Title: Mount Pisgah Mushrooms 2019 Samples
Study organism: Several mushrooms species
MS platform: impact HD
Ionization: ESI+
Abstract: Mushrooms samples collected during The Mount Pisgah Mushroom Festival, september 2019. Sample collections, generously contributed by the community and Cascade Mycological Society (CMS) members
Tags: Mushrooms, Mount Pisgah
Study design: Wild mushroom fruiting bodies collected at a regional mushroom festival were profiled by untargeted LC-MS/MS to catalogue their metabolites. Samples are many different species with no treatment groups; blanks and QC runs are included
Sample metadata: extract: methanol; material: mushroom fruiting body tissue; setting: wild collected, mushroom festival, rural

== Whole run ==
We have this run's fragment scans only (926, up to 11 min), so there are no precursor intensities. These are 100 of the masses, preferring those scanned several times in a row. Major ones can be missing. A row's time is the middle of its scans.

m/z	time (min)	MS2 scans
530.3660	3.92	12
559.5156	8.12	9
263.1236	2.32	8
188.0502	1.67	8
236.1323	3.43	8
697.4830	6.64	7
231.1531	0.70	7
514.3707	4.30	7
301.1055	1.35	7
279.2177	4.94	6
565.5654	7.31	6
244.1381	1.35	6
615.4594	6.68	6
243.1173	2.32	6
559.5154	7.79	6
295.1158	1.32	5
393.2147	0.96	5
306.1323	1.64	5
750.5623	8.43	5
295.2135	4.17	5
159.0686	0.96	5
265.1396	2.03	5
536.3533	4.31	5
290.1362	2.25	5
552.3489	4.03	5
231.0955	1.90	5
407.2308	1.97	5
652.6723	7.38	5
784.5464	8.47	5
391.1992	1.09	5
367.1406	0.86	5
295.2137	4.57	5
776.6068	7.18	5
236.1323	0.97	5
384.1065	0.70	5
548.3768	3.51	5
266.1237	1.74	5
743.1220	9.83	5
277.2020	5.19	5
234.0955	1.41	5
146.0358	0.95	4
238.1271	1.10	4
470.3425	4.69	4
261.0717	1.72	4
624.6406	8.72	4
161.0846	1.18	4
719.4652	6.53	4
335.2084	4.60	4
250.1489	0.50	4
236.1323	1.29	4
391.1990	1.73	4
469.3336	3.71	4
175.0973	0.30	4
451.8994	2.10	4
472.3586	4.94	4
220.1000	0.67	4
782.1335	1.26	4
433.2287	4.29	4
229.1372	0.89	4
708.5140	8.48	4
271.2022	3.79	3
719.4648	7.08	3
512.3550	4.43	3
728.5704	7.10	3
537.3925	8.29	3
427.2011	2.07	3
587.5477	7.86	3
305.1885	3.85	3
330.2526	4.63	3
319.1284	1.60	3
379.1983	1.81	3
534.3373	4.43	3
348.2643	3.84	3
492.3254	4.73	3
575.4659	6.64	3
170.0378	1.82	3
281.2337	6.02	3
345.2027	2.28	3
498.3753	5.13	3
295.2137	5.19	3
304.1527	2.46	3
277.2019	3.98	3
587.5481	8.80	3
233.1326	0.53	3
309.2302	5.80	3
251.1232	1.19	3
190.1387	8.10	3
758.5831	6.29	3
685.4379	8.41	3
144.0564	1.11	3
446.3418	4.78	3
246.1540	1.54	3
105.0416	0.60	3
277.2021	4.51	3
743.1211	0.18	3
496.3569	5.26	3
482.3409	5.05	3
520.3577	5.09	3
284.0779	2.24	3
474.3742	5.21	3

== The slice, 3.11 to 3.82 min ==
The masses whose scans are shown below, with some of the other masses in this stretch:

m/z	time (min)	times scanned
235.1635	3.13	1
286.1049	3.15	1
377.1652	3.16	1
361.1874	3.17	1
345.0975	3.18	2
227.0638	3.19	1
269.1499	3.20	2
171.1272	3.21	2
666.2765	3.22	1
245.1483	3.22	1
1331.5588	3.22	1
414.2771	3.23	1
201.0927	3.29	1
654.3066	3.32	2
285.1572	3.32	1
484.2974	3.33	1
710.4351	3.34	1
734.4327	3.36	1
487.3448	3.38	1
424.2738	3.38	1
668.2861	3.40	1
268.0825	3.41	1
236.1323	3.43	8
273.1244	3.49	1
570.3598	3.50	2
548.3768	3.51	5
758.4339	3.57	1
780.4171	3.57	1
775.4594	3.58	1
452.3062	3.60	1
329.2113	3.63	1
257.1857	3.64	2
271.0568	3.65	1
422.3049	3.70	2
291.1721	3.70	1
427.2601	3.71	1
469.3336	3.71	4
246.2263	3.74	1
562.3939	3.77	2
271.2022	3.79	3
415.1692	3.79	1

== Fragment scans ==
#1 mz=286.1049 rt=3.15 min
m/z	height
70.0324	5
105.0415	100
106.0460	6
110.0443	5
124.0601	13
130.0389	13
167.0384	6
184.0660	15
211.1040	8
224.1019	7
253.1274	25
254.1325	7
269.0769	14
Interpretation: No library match. Tentative formulas, best first: C11H16N3O6+ 0.39. Precursor loses NH3 to 269.0769.

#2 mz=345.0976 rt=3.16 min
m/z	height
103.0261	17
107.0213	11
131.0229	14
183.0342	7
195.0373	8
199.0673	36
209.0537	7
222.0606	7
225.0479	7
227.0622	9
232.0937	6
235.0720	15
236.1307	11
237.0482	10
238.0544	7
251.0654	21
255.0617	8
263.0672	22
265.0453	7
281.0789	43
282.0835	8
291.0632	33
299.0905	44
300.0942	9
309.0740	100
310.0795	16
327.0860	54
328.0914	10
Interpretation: Ion C18H17O7+, likely [M+H]+ of C18H16O7; structure open.

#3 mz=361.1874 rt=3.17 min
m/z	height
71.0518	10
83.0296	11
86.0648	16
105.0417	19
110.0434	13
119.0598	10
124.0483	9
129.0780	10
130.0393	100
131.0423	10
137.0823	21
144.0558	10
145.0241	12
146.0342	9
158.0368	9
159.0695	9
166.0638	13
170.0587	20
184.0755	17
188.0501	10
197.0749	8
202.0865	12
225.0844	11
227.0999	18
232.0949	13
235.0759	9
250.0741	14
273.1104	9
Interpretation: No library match. Tentative formulas, best first: C18H25N4O4+ 0.14. Fragments with one fitting formula: 130.0393 C7H4N3+, 119.0598 C7H7N2+.

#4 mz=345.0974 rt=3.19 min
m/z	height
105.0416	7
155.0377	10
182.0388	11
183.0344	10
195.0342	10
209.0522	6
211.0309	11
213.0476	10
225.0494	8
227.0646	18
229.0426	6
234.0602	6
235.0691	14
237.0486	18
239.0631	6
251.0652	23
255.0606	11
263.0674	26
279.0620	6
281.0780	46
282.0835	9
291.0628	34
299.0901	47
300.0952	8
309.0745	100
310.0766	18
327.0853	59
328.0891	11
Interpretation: Ion C18H17O7+, likely [M+H]+ of C18H16O7; structure open.

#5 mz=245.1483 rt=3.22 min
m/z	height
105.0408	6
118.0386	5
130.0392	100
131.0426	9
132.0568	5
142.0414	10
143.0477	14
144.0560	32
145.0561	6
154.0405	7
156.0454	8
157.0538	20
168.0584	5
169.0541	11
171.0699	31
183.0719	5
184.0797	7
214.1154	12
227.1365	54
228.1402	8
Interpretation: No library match. No confident formula. Precursor loses H2O to 227.1365. Fragments with one fitting formula: 130.0392 C7H4N3+.

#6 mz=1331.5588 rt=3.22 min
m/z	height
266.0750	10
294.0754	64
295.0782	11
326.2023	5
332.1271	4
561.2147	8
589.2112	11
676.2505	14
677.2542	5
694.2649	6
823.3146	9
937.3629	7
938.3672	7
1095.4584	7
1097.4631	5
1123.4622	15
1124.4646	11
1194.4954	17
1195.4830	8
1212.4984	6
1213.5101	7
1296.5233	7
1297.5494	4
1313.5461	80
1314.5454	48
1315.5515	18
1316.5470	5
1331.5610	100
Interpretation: Tentative composition C61H83N14O16S2+. (p = 0.52)

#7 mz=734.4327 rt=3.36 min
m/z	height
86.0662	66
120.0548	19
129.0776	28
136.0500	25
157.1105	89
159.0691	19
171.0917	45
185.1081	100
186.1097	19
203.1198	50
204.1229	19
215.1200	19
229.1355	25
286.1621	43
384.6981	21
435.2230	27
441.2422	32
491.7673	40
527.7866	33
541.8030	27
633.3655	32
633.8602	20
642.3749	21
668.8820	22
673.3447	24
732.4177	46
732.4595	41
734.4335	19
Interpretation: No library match. No confident formula. Fragments with one fitting formula: 171.0917 C11H11N2+, 120.0548 C6H6N3+.

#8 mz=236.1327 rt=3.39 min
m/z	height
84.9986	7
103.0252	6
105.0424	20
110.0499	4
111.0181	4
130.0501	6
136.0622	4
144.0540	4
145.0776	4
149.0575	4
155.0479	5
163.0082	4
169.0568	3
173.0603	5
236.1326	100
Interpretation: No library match. No confident formula.

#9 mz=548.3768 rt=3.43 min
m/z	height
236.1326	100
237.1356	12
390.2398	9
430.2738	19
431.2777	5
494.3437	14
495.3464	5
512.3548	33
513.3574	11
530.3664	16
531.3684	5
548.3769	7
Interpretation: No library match. No confident formula. Precursor loses H2O to 530.3664, 2 H2O to 512.3548, 3 H2O to 494.3437.

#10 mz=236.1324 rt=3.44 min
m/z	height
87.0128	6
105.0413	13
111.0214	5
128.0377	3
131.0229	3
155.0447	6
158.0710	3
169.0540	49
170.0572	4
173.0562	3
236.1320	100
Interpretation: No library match. No confident formula.

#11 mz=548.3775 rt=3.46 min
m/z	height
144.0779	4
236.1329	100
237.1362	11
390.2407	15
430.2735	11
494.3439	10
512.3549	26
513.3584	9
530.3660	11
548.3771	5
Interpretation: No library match. No confident formula. Precursor loses H2O to 530.3660, 2 H2O to 512.3549.

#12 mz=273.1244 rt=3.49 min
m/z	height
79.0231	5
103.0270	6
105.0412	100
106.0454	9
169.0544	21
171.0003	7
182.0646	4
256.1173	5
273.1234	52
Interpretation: Tentative composition C15H17N2O3+. (p = 0.59).
Possible structures for C15H16N2O3 [M+H]+ (probability):
  2-[1-(3,4,5-trimethoxyphenyl)propylidene]propanedinitrile, CCC(=C(C#N)C#N)c1cc(OC)c(OC)c(OC)c1: 0.10
  something else: 0.90

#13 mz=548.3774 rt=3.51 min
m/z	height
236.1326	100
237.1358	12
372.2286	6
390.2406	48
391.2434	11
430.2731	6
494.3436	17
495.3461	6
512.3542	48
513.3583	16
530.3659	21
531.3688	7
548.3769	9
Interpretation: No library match. No confident formula. Precursor loses H2O to 530.3659, 2 H2O to 512.3542, 3 H2O to 494.3436.

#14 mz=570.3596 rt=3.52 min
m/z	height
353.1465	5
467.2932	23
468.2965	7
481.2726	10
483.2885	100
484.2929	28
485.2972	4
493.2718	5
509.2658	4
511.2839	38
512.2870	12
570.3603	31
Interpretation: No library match. Tentative formulas, best first: C30H53NO7P+ 0.12. Precursor loses C3H9N to 511.2839.

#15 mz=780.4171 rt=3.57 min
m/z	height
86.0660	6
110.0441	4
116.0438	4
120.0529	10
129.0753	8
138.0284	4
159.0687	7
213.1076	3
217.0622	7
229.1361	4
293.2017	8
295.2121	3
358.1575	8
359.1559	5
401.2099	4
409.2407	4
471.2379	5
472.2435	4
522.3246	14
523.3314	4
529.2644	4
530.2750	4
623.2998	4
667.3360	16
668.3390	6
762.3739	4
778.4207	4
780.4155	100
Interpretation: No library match. No confident formula.

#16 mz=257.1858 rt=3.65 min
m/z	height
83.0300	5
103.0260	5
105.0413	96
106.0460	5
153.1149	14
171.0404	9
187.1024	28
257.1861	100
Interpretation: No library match. Tentative formulas, best first: C13H25N2O3+ 0.25.

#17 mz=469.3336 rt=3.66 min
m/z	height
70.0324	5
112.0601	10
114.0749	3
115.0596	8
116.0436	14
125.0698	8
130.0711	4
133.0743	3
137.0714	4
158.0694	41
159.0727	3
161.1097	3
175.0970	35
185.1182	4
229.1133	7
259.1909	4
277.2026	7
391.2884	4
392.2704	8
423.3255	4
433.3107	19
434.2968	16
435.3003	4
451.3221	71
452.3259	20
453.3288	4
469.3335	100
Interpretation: Tentative composition C30H45O4+. A better scan would help confirm this. (p = 0.80)

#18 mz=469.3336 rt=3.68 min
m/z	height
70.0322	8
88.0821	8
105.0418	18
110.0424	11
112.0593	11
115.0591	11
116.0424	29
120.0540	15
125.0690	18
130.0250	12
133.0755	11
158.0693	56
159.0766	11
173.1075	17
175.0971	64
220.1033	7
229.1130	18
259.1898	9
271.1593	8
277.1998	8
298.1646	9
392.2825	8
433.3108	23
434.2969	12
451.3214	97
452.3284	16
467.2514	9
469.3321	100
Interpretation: Tentative composition C30H45O4+.

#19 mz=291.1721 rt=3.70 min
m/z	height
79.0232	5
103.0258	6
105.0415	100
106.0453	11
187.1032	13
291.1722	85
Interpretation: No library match. Tentative formulas, best first: C16H23N2O3+ 0.09.

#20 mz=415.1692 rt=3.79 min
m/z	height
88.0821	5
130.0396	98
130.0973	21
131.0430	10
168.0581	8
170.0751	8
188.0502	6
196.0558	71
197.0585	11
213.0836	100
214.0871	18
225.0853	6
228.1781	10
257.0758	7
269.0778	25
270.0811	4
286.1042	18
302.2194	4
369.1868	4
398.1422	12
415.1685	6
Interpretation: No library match. No confident formula. Precursor loses NH3 to 398.1422. Fragments with one fitting formula: 130.0973 C5H12N3O+, 130.0396 C7H4N3+.

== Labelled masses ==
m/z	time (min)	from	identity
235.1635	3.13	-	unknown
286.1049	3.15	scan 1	unknown
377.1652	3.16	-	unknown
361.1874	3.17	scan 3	unknown
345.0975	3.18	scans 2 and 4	probably C18H16O7 [M+H]+
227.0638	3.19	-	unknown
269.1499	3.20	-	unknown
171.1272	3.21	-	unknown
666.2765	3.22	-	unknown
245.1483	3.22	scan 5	unknown
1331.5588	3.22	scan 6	tentatively C61H83N14O16S2+
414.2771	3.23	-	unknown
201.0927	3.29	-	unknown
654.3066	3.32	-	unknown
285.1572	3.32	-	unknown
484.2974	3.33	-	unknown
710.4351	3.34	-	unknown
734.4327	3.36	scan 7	unknown
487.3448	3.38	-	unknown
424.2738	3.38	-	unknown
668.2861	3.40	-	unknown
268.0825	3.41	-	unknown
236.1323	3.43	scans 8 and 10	unknown
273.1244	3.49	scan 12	tentatively C15H17N2O3+
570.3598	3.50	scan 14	unknown
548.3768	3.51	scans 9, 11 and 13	unknown
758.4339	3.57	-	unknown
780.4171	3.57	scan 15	unknown
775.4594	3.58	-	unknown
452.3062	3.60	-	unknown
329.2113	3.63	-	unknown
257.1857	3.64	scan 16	unknown
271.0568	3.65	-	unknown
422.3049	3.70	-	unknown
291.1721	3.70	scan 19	unknown
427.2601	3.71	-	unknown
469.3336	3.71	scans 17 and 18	tentatively C30H45O4+
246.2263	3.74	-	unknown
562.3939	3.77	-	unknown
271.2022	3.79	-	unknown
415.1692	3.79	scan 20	unknown